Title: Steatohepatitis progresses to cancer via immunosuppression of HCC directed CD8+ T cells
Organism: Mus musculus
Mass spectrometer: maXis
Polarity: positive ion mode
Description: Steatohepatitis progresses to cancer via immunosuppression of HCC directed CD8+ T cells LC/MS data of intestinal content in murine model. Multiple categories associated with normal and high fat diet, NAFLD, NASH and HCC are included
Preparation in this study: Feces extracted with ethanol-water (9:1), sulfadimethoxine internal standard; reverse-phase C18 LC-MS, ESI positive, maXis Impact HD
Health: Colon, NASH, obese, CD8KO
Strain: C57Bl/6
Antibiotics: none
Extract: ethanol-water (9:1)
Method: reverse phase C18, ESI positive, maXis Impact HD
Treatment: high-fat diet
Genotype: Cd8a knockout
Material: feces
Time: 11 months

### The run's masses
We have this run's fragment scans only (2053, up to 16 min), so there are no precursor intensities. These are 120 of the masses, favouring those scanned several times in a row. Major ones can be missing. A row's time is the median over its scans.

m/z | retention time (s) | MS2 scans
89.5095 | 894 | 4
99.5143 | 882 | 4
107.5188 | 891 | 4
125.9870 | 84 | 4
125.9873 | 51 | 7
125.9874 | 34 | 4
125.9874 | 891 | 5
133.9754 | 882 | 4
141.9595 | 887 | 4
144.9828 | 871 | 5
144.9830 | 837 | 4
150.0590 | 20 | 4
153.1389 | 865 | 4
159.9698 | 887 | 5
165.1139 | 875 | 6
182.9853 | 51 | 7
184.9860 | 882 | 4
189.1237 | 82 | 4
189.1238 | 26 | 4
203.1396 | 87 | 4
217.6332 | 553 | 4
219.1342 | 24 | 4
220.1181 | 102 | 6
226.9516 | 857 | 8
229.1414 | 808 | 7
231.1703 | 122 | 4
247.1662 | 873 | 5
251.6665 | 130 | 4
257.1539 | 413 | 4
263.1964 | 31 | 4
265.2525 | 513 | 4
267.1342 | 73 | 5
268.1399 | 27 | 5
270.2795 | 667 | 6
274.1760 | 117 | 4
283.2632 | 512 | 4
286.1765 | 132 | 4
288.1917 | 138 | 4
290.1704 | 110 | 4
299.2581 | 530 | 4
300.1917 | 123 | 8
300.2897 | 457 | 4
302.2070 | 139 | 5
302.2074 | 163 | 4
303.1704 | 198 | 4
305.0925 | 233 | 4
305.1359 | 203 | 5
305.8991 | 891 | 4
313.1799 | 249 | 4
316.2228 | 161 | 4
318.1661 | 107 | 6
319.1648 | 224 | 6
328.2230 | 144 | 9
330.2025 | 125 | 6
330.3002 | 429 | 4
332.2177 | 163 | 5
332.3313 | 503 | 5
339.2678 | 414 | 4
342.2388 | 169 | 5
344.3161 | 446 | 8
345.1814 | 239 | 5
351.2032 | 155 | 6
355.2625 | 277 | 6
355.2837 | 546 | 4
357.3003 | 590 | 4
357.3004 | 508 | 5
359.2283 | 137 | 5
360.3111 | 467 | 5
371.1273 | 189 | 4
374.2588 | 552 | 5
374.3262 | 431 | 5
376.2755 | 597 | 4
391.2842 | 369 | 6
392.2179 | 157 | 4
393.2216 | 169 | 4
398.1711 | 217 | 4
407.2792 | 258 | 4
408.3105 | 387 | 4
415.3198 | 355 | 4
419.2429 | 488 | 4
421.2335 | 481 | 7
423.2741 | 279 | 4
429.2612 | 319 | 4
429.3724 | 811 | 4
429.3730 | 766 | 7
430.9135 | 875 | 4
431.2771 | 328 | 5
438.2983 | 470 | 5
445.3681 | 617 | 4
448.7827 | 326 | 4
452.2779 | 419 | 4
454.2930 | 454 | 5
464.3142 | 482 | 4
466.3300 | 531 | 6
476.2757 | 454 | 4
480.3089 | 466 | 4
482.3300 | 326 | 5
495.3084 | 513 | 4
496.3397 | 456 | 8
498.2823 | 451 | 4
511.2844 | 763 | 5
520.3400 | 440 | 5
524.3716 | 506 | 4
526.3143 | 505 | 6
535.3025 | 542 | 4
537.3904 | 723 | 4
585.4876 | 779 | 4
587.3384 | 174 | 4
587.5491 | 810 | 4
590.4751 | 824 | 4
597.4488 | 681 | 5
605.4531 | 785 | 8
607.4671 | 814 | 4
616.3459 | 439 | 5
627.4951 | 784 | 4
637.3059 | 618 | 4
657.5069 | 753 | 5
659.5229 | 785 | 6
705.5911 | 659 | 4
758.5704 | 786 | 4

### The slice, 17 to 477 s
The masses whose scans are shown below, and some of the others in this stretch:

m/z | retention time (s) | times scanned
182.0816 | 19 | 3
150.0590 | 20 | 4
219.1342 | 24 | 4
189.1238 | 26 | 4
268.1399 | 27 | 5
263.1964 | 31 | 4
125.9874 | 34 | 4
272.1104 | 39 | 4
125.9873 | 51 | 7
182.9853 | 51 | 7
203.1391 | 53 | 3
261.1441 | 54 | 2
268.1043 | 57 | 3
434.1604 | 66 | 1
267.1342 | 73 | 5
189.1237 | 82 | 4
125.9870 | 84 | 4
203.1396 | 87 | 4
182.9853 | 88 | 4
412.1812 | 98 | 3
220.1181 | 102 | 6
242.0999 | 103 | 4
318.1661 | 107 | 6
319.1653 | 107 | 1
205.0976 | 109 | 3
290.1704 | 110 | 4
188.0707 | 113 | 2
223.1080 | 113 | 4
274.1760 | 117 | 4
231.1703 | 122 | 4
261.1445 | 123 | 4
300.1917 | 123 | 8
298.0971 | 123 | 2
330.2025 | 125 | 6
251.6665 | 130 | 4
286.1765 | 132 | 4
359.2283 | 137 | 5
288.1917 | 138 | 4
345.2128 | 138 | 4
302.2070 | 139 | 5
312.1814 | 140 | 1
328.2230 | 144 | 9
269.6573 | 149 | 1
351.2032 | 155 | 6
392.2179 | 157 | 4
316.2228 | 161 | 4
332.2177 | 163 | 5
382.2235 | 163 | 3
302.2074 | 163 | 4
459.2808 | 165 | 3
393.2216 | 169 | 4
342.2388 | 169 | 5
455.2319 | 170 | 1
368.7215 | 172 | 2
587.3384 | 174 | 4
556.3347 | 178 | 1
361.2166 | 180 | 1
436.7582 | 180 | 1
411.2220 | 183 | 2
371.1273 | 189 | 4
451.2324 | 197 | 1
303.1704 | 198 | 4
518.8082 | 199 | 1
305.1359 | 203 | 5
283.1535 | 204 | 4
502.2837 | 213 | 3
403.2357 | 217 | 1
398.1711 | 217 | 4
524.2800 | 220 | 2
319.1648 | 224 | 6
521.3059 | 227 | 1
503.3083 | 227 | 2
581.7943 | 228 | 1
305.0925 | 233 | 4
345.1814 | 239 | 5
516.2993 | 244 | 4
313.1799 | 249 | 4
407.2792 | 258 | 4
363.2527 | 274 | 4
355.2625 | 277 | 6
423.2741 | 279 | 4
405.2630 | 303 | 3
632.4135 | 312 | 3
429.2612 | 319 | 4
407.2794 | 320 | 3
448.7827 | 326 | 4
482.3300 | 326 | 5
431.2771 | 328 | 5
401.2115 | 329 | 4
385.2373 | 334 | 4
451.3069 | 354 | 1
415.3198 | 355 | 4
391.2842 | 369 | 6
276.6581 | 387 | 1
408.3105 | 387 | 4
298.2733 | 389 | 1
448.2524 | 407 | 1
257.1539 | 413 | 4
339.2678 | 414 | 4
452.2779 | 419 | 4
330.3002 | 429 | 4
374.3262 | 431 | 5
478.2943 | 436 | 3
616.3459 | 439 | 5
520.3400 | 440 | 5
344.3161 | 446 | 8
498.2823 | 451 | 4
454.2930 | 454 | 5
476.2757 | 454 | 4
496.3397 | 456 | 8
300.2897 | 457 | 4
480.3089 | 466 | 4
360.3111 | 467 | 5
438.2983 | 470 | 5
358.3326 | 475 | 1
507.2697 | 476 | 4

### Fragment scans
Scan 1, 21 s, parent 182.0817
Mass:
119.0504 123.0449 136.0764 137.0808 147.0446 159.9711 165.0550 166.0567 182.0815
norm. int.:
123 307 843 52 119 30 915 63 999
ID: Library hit: Tyrosine; C9H11NO3; [M+H]+; c1(O)ccc(CC(N)C(=O)O)cc1.
Peaks: 182.0815 C9H12NO3+ (precursor); 165.0550 C9H9O3+; 147.0446 C9H7O2+; 136.0764 C8H10NO+; 123.0449 C7H7O2+

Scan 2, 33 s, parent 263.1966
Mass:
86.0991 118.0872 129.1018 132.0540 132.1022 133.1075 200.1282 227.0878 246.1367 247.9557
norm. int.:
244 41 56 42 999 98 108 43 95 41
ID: The ion is C12H27N2O4+. Confidence 1.00. Class: Carboxylic acids and derivatives.
Peaks: 200.1282 C10H18NO3+; 132.1022 C6H14NO2+; 129.1018 C6H13N2O+

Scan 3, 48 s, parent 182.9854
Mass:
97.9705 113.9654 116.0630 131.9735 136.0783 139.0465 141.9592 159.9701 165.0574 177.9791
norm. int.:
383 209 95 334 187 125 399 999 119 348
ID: Likely inorganic or metal-containing ion. Confidence 0.80.

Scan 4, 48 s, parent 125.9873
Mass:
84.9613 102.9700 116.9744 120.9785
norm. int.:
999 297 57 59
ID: Likely calcium adduct ion: CaC3H4NO2+. Confidence 0.65.

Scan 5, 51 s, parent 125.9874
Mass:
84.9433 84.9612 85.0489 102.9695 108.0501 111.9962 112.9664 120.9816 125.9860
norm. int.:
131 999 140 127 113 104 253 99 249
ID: Ion formula probably C3H6Cl2N+. A better scan would help confirm this. Confidence 0.80.
Peaks: 125.9860 C3H6Cl2N+ (precursor); 84.9612 CH3Cl2+

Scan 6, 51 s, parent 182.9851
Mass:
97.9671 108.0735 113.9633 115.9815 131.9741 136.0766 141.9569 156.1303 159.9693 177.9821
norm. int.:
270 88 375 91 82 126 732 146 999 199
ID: Likely inorganic or metal-containing ion. Confidence 0.80.

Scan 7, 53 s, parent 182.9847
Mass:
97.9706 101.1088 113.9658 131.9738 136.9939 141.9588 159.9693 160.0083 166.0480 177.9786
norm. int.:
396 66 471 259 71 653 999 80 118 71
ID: Likely inorganic or metal-containing ion. Confidence 0.80.

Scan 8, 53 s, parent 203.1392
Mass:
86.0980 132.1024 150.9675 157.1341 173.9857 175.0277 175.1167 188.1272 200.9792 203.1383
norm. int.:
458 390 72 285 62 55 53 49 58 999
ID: Likely formula C9H18N2O3 ([M+H]+, ion C9H19N2O3+).

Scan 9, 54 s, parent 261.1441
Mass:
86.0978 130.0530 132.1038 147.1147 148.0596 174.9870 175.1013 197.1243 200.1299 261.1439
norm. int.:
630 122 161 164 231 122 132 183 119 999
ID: The ion is C11H21N2O5+. A better scan would help confirm this.

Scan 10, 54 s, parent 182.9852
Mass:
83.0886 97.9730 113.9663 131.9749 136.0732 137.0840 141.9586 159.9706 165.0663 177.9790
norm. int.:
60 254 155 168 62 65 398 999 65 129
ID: Likely inorganic or metal-containing ion. Confidence 0.80.

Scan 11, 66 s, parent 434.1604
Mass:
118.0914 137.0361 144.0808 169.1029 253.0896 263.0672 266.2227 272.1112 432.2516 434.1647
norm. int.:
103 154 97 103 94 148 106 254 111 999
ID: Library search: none. No confident formula. Fragments with one fitting formula: 144.0808 C10H10N+.

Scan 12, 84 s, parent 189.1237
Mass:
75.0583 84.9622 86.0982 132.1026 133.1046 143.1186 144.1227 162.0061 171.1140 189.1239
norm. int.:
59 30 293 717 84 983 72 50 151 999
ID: [M+H]+, C8H16N2O3, CC(C)CC(NC(=O)CN)C(=O)O, Gly-Leu [level 2] Stereochemistry is not determined.
Peaks: 189.1239 C8H17N2O3+ (precursor); 143.1186 C7H15N2O+; 132.1026 C6H14NO2+

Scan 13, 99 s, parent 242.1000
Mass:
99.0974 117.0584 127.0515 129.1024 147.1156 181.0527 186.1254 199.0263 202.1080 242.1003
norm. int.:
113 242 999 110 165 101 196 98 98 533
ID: The ion is C9H17NNaO5+. This ion alone may not settle the call. Confidence 0.98.
Peaks: 242.1003 C9H17NNaO5+ (precursor); 202.1080 C9H16NO4+

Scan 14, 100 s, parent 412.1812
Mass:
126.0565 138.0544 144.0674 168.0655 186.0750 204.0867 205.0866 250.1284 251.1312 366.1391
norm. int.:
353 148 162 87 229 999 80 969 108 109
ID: Likely formula C16H29NO11 ([M+H]+, ion C16H30NO11+). Confidence 0.99. Class: Organooxygen compounds.
Chance of each structure for C16H29NO11 [M+H]+: CCOC1OC(CO)C(O)C(OC2OC(CO)C(O)C(O)C2O)C1NC(C)=O (in silico): 0.16; CCOC1OC(CO)C(O)C(OC2OC(CO)C(O)C(O)C2NC(C)=O)C1O: 0.03; none of these: 0.81
Peaks: 366.1391 C14H24NO10+; 250.1284 C10H20NO6+; 205.0866 C12H13O3+; 204.0867 C8H14NO5+; 186.0750 C8H12NO4+; 168.0655 C8H10NO3+; 138.0544 C7H8NO2+

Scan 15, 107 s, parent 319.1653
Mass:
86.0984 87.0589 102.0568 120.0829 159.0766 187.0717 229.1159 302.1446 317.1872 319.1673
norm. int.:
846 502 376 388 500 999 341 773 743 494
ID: Ion formula probably C17H23N2O4+. Much of the strong signal is not assigned to this ion.

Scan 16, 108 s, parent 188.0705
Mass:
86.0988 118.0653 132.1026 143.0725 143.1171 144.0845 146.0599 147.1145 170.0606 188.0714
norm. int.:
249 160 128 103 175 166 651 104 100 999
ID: The ion is C11H10NO2+. Confidence 0.99.
Peaks: 188.0714 C11H10NO2+ (precursor); 170.0606 C11H8NO+; 146.0599 C9H8NO+; 143.0725 C10H9N+•; 118.0653 C8H8N+

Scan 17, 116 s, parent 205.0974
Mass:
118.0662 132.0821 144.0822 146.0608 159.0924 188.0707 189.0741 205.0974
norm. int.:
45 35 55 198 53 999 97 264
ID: Tryptophan, C11H12N2O2, [M+H]+, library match (level 2). SMILES NC(Cc1c[nH]c2ccccc12)C(=O)O Alternative with the same formula: O=C(O)CNCc1c[nH]c2ccccc12. (Indoles and derivatives).
Peaks: 205.0974 C11H13N2O2+ (precursor); 188.0707 C11H10NO2+; 159.0924 C10H11N2+; 146.0608 C9H8NO+

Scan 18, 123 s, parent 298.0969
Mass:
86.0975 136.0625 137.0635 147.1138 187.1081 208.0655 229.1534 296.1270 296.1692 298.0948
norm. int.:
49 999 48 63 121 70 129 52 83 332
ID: Likely formula C11H15N5O3S ([M+H]+, ion C11H16N5O3S+). Confidence 0.90.
Chance of each structure for C11H15N5O3S [M+H]+: 5'-methylthioadenosine, CSCC1OC(n2cnc3c(N)ncnc32)C(O)C1O: 0.10; COC1C(S)C(CO)OC1n1cnc2c(N)ncnc21: 0.05; 2-(6-aminopurin-9-yl)-5-(2-sulfanylethyl)oxolane-3,4-diol, Nc1ncnc2c1ncn2C1OC(CCS)C(O)C1O: 0.03; none of these: 0.82
Peaks: 298.0948 C11H16N5O3S+ (precursor); 208.0655 C8H10N5S+; 136.0625 C5H6N5+

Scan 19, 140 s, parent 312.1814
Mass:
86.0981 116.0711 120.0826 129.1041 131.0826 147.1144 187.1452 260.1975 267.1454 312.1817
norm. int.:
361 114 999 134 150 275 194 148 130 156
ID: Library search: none. No confident formula. Fragments with one fitting formula: 116.0711 C5H10NO2+.

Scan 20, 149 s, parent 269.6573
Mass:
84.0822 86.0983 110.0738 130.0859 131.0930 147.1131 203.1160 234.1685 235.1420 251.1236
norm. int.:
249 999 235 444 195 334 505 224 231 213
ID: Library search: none. No confident formula.

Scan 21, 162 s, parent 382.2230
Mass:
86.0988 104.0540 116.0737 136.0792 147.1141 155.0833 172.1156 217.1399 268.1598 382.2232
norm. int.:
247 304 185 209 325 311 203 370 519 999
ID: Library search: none. No confident formula.

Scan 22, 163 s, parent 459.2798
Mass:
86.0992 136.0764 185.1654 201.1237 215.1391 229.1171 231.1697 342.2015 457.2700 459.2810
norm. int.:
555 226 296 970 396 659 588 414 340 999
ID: Likely formula C21H38N4O7 ([M+H]+, ion C21H39N4O7+). Confidence 0.96.
Peaks: 459.2810 C21H39N4O7+ (precursor); 342.2015 C16H28N3O5+; 231.1697 C11H23N2O3+; 229.1171 C10H17N2O4+; 215.1391 C10H19N2O3+; 201.1237 C9H17N2O3+; 185.1654 C10H21N2O+; 136.0764 C8H10NO+

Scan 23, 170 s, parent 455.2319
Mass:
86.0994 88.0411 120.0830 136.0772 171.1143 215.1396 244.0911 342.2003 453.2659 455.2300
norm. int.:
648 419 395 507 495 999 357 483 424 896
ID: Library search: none. No confident formula.

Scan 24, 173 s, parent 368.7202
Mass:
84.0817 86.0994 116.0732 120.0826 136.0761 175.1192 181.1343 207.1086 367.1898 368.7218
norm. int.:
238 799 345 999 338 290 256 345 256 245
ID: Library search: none. No confident formula. Fragments with one fitting formula: 136.0761 C8H10NO+. Often a marker: 136.0761 (tyrosine immonium); isomers are possible.

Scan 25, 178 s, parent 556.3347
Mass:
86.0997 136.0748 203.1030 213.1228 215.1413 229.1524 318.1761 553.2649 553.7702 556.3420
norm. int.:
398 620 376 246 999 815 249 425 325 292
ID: Likely formula C26H45N5O8 ([M+H]+, ion C26H46N5O8+). A better scan would help confirm this. Confidence 0.85.
Chance of each structure for C26H45N5O8 [M+H]+: CCC(C)C(N)C(=O)NC(C(=O)NC(CC(=O)O)C(=O)N1CCCC1C(=O)NC(C(=O)O)C(C)C)C(C)CC (in silico): 0.06; CCC(C)C(NC(=O)C(N)CC(C)C)C(=O)NC(CC(=O)O)C(=O)N1CCCC1C(=O)NC(C(=O)O)C(C)C (in silico): 0.03; CC(C)CC(N)C(=O)NC(CC(C)C)C(=O)NC(CC(=O)O)C(=O)N1CCCC1C(=O)NC(C(=O)O)C(C)C (in silico): 0.03; none of these: 0.88
Peaks: 318.1761 C12H24N5O5+; 215.1413 C13H17N3+•; 213.1228 C10H17N2O3+; 203.1030 C8H15N2O4+; 136.0748 C8H10NO+

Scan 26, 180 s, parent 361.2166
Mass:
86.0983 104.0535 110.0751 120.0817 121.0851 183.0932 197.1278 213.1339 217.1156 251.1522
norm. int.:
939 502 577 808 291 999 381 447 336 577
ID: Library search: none. No confident formula.

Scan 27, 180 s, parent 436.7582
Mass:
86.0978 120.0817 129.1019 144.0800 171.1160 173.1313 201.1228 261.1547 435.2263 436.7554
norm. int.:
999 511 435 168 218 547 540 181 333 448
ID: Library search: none. No confident formula. Fragments with one fitting formula: 171.1160 C13H15+, 144.0800 C10H10N+.

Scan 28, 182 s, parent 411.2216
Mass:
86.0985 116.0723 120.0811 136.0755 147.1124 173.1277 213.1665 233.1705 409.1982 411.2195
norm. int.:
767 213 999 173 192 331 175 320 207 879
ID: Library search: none. No confident formula. Fragments with one fitting formula: 147.1124 C6H15N2O2+, 136.0755 C8H10NO+, 120.0811 C8H10N+. Often a marker: 136.0755 (tyrosine immonium), 120.0811 (phenylalanine immonium); isomers are possible.

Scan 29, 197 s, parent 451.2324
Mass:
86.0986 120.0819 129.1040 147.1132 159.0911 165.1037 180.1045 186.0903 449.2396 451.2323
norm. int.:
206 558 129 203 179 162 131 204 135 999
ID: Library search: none. No confident formula. Fragments with one fitting formula: 159.0911 C10H11N2+. Often a marker: 159.0911 (tryptophan immonium); isomers are possible.

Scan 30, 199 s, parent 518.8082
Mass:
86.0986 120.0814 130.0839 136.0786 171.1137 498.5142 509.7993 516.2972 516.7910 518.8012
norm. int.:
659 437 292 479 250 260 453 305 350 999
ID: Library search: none. No confident formula. Fragments with one fitting formula: 120.0814 C8H10N+. Often a marker: 120.0814 (phenylalanine immonium); isomers are possible.

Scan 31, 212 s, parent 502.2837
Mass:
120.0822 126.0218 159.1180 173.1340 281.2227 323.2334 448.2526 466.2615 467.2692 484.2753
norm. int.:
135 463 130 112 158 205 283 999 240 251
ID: Likely formula C25H43NO7S ([M+H]+, ion C25H44NO7S+). Confidence 0.94. Class: Steroids and steroid derivatives.
Chance of each structure for C25H43NO7S [M+H]+: CC(CC(=O)NCCS(=O)(=O)O)C1CCC2C3C(O)C(O)C4CC(O)CCC4(C)C3CCC12C (in silico): 0.14; CC(CC(=O)NCCS(=O)(=O)O)C1CCC2C3C(O)CC4CC(O)CCC4(C)C3CC(O)C12C: 0.06; none of these: 0.80
Peaks: 467.2692 C25H41NO5S+•; 466.2615 C25H40NO5S+; 448.2526 C25H38NO4S+; 126.0218 C2H8NO3S+

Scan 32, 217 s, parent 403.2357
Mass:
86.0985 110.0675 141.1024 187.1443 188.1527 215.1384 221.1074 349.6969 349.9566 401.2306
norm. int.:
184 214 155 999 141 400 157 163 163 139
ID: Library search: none. No confident formula. Fragments with one fitting formula: 141.1024 C7H13N2O+.

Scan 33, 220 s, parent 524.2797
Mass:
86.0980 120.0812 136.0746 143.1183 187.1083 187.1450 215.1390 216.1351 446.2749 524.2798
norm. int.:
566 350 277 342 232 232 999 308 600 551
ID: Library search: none. No confident formula. Fragments with one fitting formula: 143.1183 C7H15N2O+, 120.0812 C8H10N+. Often a marker: 120.0812 (phenylalanine immonium); isomers are possible.

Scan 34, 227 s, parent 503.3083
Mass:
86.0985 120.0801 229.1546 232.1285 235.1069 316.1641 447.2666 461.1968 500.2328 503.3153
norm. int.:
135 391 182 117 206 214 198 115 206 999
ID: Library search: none. No confident formula. Fragments with one fitting formula: 120.0801 C8H10N+. Often a marker: 120.0801 (phenylalanine immonium); isomers are possible.

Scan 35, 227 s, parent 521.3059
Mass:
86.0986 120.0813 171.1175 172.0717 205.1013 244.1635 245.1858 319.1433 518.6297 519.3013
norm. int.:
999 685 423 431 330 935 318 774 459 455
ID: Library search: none. No confident formula. Fragments with one fitting formula: 172.0717 C6H10N3O3+, 171.1175 C13H15+, 120.0813 C8H10N+. Often a marker: 120.0813 (phenylalanine immonium); isomers are possible.

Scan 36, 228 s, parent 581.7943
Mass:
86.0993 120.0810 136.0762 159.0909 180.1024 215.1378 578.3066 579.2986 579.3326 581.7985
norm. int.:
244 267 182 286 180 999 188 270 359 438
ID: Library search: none. No confident formula. Fragments with one fitting formula: 159.0909 C10H11N2+, 136.0762 C8H10NO+, 120.0810 C8H10N+. Often a marker: 159.0909 (tryptophan immonium), 136.0762 (tyrosine immonium), 120.0810 (phenylalanine immonium); isomers are possible.

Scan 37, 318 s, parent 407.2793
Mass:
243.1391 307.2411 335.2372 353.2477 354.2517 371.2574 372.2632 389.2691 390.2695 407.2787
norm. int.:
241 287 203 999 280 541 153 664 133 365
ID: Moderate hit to 3-alpha-7-beta-12-keto, C1CC(C(C)CCC(=O)O)C2(C)C(=O)CC3C(C(O)CC4CC(O)CCC43C)C12; C24H38O5 as [M+H]+. The formula is firmer than the structure. (Lipids and lipid-like molecules / Steroids and steroid derivatives).
Peaks: 407.2787 C24H39O5+ (precursor); 389.2691 C24H37O4+; 371.2574 C24H35O3+; 353.2477 C24H33O2+; 335.2372 C24H31O+; 307.2411 C23H31+

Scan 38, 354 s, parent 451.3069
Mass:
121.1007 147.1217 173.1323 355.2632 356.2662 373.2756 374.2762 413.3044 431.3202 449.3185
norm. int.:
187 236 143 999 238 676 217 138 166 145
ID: The ion is C26H43O6+. A better scan would help confirm this.

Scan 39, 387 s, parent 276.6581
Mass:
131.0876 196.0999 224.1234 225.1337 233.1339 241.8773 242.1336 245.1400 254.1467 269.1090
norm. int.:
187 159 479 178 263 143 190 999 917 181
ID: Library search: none. No confident formula.

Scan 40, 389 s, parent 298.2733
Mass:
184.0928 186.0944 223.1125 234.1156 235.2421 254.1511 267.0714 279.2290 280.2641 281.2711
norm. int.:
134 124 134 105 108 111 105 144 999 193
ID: The ion is C18H36NO2+. Confidence 0.99.
Peaks: 280.2641 C18H34NO+; 235.2421 C17H31+

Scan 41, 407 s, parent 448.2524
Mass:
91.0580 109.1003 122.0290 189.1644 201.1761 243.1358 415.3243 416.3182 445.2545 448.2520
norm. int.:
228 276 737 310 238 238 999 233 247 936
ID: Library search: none. No confident formula.

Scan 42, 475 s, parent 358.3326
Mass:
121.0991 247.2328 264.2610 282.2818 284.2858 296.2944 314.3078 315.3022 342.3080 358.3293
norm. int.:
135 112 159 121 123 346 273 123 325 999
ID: Ion formula probably C21H44NO3+. A better scan would help confirm this.

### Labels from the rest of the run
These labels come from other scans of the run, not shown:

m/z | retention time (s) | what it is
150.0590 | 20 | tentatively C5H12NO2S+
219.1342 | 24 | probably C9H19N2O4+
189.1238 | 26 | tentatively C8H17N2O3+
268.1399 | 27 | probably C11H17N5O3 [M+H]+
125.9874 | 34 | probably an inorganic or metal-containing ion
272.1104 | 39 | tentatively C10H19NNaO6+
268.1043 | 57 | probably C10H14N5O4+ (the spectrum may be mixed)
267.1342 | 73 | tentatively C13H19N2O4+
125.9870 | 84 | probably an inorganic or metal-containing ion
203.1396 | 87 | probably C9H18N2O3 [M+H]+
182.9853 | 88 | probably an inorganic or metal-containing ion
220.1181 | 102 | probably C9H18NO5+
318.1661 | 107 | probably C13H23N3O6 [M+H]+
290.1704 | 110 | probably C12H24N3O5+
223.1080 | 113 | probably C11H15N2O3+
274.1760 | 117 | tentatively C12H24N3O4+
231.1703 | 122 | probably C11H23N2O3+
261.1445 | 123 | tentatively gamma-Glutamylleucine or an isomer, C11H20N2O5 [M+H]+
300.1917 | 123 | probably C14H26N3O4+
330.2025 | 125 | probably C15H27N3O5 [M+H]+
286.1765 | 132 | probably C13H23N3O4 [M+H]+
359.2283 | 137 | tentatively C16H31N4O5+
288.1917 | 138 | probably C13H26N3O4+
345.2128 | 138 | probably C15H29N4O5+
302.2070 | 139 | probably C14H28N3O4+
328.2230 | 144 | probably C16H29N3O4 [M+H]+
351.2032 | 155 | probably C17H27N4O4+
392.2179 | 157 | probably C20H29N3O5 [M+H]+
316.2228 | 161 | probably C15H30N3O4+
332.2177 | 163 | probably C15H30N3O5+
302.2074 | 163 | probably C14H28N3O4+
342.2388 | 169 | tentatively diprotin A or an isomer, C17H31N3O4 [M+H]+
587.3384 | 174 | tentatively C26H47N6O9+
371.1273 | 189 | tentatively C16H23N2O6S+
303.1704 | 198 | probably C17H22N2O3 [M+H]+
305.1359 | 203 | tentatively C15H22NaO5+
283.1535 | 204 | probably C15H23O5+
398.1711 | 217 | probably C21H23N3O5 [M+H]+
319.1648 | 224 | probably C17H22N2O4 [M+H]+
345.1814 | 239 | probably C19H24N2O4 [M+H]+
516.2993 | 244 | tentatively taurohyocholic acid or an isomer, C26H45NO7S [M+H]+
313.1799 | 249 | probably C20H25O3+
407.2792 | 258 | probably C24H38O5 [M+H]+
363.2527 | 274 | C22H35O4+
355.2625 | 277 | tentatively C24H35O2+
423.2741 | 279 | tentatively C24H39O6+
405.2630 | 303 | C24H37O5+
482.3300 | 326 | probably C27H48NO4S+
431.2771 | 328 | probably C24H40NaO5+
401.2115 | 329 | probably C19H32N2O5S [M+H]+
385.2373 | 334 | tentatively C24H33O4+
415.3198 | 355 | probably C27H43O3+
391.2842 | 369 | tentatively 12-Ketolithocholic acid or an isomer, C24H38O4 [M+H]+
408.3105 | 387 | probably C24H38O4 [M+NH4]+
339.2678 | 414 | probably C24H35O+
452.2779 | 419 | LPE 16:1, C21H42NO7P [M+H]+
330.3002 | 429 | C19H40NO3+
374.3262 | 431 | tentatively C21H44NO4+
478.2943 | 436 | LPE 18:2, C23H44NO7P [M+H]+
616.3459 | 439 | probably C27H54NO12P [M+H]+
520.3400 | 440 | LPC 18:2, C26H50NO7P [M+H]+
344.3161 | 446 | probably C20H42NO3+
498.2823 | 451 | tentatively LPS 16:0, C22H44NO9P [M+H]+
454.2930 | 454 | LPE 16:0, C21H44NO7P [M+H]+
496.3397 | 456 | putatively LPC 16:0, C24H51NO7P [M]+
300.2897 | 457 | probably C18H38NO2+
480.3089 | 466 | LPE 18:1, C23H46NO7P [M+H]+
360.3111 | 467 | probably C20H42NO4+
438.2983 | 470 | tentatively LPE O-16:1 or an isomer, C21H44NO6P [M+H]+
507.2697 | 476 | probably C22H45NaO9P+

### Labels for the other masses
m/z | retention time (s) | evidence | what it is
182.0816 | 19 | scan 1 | putatively Tyrosine, C9H11NO3 [M+H]+
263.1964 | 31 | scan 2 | C12H27N2O4+
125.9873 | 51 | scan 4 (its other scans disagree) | probably a calcium adduct ion
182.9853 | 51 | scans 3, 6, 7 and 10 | probably an inorganic or metal-containing ion
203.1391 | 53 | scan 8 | probably C9H18N2O3 [M+H]+
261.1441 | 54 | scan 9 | probably C11H21N2O5+
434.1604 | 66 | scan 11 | unknown
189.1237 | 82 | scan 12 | putatively Gly-Leu or an isomer, C8H16N2O3 [M+H]+
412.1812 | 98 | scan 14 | probably C16H29NO11 [M+H]+
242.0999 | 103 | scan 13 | probably C9H17NNaO5+
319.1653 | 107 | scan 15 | tentatively C17H23N2O4+ (the spectrum may be mixed)
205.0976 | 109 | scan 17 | putatively Tryptophan or an isomer, C11H12N2O2 [M+H]+
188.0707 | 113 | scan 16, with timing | probably [M+H-NH3]+ of the molecule that gives 205.0976 (putatively Tryptophan or an isomer)
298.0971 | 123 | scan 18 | probably C11H15N5O3S [M+H]+
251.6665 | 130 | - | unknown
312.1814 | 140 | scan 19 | unknown
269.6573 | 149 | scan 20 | unknown
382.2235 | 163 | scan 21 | unknown
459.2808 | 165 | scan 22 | probably C21H38N4O7 [M+H]+
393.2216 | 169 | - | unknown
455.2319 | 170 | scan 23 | unknown
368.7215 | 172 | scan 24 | unknown
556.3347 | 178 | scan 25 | probably C26H45N5O8 [M+H]+
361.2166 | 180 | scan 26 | unknown
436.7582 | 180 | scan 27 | unknown
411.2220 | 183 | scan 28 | unknown
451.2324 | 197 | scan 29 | unknown
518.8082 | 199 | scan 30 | unknown
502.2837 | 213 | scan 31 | probably C25H43NO7S [M+H]+
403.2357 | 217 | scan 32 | unknown
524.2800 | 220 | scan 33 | unknown
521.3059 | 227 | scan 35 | unknown
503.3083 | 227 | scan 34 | unknown
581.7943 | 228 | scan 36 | unknown
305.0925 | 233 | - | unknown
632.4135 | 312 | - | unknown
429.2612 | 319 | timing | probably [M+Na]+ of the molecule that gives 407.2794 (tentatively 3-alpha-7-beta-12-keto or an isomer)
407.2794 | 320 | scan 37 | tentatively 3-alpha-7-beta-12-keto or an isomer, C24H38O5 [M+H]+
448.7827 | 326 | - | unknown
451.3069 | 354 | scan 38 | probably C26H43O6+
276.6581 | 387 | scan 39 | unknown
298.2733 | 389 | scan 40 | C18H36NO2+
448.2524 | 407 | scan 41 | unknown
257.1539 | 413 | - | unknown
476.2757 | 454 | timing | probably [M+Na]+ of the molecule that gives 454.2930 (LPE 16:0)
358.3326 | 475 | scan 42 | tentatively C21H44NO3+

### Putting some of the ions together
- At 109 s, 2 masses probably come from one molecule, putatively Tryptophan or an isomer (C11H12N2O2): 205.0976 [M+H]+ and 188.0707 [M+H-NH3]+.
- At 320 s, 2 masses probably come from one molecule, tentatively 3-alpha-7-beta-12-keto or an isomer (C24H38O5): 407.2794 [M+H]+ and 429.2612 [M+Na]+.
- At 454 s, 2 masses probably come from one molecule, LPE 16:0 (C21H44NO7P): 454.2930 [M+H]+ and 476.2757 [M+Na]+.